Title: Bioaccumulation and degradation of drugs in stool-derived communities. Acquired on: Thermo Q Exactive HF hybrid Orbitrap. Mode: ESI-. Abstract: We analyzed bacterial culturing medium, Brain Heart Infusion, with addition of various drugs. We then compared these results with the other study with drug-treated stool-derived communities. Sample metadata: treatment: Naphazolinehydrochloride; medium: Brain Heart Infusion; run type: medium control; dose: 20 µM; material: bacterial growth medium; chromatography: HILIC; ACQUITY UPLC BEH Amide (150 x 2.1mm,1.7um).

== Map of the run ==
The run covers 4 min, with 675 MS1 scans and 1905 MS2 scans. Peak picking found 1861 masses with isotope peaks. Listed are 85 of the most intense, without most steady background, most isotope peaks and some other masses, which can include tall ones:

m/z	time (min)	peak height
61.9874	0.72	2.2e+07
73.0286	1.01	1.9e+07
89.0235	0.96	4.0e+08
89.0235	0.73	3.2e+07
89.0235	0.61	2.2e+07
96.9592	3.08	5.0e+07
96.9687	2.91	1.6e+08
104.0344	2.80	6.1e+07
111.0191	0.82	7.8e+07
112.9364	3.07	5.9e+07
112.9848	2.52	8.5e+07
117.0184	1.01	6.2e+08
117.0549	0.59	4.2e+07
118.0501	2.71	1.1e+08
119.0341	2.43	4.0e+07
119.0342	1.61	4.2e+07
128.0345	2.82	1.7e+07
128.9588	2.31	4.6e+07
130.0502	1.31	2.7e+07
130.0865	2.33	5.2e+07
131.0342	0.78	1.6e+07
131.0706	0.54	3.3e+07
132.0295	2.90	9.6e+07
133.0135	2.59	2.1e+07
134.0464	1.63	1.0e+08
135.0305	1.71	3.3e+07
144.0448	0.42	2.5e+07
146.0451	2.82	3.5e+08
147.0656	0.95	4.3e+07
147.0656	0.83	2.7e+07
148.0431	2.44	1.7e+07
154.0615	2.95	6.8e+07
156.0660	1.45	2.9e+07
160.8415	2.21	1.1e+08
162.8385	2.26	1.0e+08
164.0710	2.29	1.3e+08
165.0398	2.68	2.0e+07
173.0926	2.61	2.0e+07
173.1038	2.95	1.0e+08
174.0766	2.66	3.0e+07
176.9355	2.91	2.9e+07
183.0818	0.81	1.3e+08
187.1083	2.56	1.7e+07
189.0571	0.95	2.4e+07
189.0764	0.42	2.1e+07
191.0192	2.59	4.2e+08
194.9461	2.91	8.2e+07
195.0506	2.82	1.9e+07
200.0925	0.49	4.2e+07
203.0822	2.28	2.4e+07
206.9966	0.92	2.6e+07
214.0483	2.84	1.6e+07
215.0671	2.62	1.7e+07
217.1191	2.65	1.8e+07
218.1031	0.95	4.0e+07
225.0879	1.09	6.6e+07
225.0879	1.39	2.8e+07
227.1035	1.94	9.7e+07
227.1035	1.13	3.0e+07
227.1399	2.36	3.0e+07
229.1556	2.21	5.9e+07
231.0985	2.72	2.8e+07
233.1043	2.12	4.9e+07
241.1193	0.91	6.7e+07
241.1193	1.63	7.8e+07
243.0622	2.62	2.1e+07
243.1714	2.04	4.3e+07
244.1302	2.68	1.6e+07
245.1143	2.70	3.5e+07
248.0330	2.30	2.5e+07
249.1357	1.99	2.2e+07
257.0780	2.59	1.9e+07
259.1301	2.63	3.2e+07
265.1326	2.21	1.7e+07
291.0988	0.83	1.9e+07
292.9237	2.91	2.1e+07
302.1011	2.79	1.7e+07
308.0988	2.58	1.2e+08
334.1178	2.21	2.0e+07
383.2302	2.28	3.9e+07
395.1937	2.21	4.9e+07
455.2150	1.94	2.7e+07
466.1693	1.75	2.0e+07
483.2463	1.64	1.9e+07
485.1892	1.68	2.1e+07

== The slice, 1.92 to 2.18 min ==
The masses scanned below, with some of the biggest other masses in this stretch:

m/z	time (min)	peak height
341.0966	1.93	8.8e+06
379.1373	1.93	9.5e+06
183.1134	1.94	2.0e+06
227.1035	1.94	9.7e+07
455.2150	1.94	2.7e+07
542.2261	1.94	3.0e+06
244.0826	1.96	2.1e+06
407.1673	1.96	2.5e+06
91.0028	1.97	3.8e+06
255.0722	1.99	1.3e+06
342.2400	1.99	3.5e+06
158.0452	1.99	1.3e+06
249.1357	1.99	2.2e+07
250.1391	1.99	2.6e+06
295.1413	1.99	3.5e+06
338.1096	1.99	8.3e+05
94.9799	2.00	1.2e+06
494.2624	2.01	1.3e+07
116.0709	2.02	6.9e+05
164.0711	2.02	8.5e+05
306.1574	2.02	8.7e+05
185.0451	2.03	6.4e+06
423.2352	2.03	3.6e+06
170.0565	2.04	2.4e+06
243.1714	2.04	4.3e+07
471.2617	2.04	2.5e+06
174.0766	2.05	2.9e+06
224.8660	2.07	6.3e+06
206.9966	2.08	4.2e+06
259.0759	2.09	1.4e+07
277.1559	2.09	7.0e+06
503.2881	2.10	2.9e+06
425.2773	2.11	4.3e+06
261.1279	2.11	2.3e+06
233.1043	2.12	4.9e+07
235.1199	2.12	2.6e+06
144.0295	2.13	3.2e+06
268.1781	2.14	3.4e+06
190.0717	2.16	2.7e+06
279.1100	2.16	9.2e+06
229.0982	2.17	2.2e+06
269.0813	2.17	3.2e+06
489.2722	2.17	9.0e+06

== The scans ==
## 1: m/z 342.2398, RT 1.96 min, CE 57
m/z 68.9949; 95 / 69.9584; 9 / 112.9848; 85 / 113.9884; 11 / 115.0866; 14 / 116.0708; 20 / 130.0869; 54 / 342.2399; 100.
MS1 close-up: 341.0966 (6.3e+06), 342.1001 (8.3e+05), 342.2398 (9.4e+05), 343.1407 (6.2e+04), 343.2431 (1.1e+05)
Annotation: C17H32N3O4-; most likely C17H33N3O4 as [M-H]-. No structure assigned. Some main peaks are unassigned, so the spectrum may be mixed.

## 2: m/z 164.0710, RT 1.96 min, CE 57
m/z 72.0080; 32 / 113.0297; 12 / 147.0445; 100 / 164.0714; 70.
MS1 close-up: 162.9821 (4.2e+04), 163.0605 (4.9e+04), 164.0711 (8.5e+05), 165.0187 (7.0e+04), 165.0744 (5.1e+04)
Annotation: Precursor loses NH3 to 147.0445. Fragments: 147.0445 C9H7O2-, 72.0080 C2H2NO2-. C9H10NO2-; most likely C9H11NO2 as [M-H]-. No structure assigned.
Possible structures for C9H11NO2 [M-H]- (probability):
- Phenylalanine, NC(Cc1ccccc1)C(=O)O 30%
- not listed 70%

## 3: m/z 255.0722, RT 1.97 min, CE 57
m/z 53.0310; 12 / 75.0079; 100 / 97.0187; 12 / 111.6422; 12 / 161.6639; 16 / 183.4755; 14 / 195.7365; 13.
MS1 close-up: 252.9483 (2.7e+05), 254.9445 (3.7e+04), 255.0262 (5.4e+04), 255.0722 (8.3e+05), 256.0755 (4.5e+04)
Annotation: Precursor loses C6H12O6 to 75.0079. Ion formula probably C8H15O9-.

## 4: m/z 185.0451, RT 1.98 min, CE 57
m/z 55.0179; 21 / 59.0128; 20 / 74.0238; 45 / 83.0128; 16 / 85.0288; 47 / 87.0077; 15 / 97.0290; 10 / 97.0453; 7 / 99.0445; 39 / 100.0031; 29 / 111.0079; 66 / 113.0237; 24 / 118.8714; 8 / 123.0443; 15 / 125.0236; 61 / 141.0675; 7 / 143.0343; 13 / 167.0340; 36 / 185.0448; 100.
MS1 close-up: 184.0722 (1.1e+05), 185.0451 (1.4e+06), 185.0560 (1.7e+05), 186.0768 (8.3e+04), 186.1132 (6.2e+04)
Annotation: Precursor loses H2O to 167.0340, C2H2O to 143.0343, C2H4O2 to 125.0236, C3H2O3 to 99.0445. Ion formula probably C8H9O5-. The call may need more than this one scan.

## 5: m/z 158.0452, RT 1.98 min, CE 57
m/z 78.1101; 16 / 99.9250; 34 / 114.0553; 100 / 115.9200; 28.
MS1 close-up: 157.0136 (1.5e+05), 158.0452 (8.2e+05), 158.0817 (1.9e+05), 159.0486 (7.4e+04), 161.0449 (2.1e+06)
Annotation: Precursor loses CO2 to 114.0553. Ion formula probably C6H8NO4-.

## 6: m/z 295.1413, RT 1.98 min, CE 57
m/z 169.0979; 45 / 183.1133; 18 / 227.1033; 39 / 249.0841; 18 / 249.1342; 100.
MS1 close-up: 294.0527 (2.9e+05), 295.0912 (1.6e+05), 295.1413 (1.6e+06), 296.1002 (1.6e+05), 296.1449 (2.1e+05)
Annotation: Precursor loses CH2O2 to 249.1342. Fragment formulas: 249.1342 C12H17N4O2-, 169.0979 C8H13N2O2-. Ion formula probably C13H19N4O4-.

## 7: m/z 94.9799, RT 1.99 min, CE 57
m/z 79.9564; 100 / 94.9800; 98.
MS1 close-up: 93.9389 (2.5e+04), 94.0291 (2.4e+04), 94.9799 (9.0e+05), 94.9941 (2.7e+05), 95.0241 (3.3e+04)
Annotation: [M-H]- of CH4O3S, probably Methanesulfonic acid, CS(=O)(=O)O. A better scan would help confirm this.
Possible structures for CH4O3S [M-H]- (probability):
- Methanesulfonic acid, CS(=O)(=O)O 76%
- not listed 24%

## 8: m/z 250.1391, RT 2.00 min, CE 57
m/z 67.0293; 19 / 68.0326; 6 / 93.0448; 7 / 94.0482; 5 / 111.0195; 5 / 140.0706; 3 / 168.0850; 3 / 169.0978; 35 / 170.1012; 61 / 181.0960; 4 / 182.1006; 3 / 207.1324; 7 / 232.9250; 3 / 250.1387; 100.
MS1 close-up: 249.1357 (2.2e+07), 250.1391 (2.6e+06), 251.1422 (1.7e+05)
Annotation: Precursor loses HNCO to 207.1324. Ion formula probably C12H17N4O2-. What was isolated is the M+1 isotope of that ion.

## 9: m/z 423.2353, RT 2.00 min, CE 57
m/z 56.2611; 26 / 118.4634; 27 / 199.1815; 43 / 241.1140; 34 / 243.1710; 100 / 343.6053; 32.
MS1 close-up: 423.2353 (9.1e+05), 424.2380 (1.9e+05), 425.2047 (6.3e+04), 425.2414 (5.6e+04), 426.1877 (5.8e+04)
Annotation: Precursor loses C6H12O6 to 243.1710. Ion formula probably C18H35N2O9-. This ion alone may not settle the call.

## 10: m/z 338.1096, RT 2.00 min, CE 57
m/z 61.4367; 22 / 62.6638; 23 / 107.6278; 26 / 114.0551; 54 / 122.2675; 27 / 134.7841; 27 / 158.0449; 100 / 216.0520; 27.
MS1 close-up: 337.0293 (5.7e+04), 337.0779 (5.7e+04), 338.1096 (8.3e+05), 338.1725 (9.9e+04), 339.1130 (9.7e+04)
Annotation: Precursor loses C6H12O6 to 158.0449. Fragment formulas: 158.0449 C6H8NO4-, 114.0551 C5H8NO2-. Ion formula probably C12H20NO10-.

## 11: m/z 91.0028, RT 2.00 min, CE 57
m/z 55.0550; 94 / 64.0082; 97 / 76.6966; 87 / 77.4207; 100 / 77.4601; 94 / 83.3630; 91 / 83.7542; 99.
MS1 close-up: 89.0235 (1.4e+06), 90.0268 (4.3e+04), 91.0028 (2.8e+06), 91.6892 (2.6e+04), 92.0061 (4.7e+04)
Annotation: Likely inorganic or metal-containing ion. A better scan would help confirm this.

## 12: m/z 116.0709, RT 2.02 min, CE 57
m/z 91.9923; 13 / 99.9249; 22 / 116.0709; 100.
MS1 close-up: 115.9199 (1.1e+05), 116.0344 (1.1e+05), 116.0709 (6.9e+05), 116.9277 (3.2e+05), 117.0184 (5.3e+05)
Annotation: The ion is C5H10NO2-. A better scan would help confirm this.

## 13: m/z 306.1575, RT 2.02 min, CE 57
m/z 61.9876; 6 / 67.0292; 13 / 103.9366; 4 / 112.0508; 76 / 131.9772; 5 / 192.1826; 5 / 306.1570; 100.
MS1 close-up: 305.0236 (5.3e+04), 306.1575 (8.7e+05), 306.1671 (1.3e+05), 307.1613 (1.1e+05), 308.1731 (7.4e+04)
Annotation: No formula scored well. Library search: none.

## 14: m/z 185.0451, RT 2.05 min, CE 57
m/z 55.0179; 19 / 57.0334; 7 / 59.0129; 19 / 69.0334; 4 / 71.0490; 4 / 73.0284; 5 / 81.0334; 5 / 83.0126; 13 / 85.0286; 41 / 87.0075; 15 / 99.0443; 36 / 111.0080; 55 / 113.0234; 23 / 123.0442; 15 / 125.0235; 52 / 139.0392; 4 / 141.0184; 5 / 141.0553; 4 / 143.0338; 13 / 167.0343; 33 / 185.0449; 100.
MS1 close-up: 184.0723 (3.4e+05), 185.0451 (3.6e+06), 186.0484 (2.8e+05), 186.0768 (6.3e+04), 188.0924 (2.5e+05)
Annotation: Precursor loses H2O to 167.0343, C2H2O to 143.0338, C2H4O2 to 125.0235, C3H2O3 to 99.0443. Ion formula probably C8H9O5-. The call may need more than this one scan.

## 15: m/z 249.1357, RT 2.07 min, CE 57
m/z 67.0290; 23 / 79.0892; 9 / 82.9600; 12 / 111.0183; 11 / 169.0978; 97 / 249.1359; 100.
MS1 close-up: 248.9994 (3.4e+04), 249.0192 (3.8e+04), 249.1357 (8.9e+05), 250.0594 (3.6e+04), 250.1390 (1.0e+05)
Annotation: Tentatively Cyclo(histidyl-leucyl), CC(C)CC1NC(=O)C(Cc2cnc[nH]2)NC1=O or a related isomer (C12H18N4O2, [M-H]-).

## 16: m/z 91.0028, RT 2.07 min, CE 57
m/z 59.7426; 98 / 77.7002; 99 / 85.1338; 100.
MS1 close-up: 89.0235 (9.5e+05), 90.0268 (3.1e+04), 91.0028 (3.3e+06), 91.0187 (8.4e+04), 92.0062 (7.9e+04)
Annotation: Likely inorganic or metal-containing ion. A better scan would help confirm this.

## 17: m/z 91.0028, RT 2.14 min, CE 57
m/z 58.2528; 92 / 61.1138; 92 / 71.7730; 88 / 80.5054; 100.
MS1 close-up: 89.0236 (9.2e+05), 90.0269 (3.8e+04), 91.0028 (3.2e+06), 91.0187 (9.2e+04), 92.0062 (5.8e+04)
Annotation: Likely inorganic or metal-containing ion. A better scan would help confirm this.

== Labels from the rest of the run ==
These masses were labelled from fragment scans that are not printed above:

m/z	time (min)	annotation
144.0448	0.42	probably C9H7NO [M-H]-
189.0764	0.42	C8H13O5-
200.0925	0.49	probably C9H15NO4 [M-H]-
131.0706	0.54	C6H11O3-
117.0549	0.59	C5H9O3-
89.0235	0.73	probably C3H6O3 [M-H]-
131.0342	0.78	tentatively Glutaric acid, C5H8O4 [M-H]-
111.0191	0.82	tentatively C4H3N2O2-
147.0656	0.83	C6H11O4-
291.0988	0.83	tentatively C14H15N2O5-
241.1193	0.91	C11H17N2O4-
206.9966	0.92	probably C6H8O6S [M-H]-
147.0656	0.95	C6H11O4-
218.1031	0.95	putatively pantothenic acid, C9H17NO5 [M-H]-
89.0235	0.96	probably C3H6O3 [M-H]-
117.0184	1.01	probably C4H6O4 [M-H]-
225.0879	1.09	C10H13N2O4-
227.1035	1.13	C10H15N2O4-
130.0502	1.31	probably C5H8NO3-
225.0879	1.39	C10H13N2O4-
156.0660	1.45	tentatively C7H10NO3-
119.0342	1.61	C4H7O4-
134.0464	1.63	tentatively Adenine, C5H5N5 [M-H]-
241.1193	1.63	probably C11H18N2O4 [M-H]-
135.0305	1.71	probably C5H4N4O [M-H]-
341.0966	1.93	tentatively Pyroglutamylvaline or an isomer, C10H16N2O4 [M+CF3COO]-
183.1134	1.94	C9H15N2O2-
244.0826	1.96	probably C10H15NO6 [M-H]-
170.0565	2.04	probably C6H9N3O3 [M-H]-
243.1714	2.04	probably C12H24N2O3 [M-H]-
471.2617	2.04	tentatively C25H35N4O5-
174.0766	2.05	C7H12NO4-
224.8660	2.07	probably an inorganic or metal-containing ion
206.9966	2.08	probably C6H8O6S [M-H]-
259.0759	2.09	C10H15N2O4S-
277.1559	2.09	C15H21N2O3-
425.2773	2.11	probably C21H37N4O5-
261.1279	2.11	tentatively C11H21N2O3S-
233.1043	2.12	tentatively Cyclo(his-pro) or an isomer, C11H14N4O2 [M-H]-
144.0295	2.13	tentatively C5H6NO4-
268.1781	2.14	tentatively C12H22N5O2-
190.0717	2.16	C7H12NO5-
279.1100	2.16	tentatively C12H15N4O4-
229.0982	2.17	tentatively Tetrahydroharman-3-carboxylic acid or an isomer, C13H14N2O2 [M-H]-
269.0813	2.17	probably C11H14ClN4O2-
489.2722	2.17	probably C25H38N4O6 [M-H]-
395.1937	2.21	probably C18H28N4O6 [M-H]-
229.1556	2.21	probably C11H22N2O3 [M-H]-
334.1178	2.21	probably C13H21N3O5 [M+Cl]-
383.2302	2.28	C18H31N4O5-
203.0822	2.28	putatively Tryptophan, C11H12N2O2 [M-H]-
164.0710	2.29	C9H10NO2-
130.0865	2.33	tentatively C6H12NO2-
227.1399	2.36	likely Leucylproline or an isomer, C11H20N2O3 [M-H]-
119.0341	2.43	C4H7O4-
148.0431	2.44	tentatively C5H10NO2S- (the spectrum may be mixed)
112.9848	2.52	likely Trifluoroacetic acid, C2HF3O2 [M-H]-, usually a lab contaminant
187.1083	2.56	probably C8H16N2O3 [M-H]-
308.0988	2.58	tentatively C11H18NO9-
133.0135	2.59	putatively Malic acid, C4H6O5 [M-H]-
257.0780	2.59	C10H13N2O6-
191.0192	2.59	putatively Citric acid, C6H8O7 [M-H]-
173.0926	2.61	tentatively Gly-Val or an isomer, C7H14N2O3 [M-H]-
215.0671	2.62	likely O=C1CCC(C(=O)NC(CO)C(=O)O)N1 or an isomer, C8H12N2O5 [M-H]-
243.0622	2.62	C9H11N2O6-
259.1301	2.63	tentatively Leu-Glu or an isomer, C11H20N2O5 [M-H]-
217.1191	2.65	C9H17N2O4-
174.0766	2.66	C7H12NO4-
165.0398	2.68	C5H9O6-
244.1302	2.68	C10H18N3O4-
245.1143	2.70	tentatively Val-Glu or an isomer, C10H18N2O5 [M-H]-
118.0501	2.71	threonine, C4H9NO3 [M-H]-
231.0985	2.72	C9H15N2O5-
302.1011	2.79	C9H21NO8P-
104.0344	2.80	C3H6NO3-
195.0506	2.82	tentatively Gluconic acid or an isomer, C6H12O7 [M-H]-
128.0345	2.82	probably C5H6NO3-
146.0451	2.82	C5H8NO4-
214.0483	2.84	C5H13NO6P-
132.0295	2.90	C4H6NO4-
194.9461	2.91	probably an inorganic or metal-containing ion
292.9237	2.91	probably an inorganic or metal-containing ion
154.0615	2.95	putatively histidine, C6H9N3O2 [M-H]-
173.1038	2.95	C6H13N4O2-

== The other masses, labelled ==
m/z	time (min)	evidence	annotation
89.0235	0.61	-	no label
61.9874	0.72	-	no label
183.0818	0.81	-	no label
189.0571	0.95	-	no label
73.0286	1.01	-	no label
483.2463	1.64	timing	probably [2M-H]- of the molecule that gives 241.1193 (C11H18N2O4)
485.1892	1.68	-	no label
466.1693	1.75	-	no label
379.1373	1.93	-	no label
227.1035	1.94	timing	probably [M-H]- of the molecule that gives 341.0966 (tentatively Pyroglutamylvaline or an isomer)
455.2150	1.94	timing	probably [2M-H]- of the molecule that gives 341.0966 (tentatively Pyroglutamylvaline or an isomer)
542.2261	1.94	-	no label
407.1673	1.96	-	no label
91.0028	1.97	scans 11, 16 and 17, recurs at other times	probably an inorganic or metal-containing ion (perhaps background, or a peak's tail)
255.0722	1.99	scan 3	tentatively C8H15O9-
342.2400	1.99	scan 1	probably C17H33N3O4 [M-H]- (the spectrum may be mixed)
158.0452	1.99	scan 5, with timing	C6H8NO4-, probably an in-source fragment of the molecule that gives 338.1096 (tentatively C12H20NO10-)
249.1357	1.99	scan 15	tentatively Cyclo(histidyl-leucyl) or an isomer, C12H18N4O2 [M-H]-
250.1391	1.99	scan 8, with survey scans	probably an isotope peak of 249.1357
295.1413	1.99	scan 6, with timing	probably [M+HCOO]- of the molecule that gives 249.1357 (tentatively Cyclo(histidyl-leucyl) or an isomer)
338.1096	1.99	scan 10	tentatively C12H20NO10-
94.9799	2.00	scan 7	likely Methanesulfonic acid, CH4O3S [M-H]-, usually a lab contaminant
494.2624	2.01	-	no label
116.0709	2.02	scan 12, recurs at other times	probably C5H10NO2- (perhaps background, or a peak's tail)
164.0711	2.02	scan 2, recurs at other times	probably C9H11NO2 [M-H]- (perhaps background, or a peak's tail)
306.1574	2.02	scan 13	no label
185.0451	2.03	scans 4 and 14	tentatively C8H9O5-
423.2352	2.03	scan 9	tentatively C18H35N2O9-
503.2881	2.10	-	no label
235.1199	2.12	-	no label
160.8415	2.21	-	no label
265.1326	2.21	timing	probably [M+Cl]- of the molecule that gives 229.1556 (C11H22N2O3)
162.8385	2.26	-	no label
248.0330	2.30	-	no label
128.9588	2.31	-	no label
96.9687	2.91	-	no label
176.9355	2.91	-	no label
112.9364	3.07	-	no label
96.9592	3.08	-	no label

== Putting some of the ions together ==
- At 1.63 min, 2 masses probably come from one molecule, C11H18N2O4: 241.1193 [M-H]- and 483.2463 [2M-H]-.
- At 1.93 min, 3 masses probably come from one molecule, tentatively Pyroglutamylvaline or an isomer (C10H16N2O4): 341.0966 [M+CF3COO]-, 227.1035 [M-H]- and 455.2150 [2M-H]-.
- At 1.99 min, 2 masses probably come from one molecule, tentatively Cyclo(histidyl-leucyl) or an isomer (C12H18N4O2): 249.1357 [M-H]- and 295.1413 [M+HCOO]-.
- At 2.21 min, 2 masses probably come from one molecule, C11H22N2O3: 229.1556 [M-H]- and 265.1326 [M+Cl]-.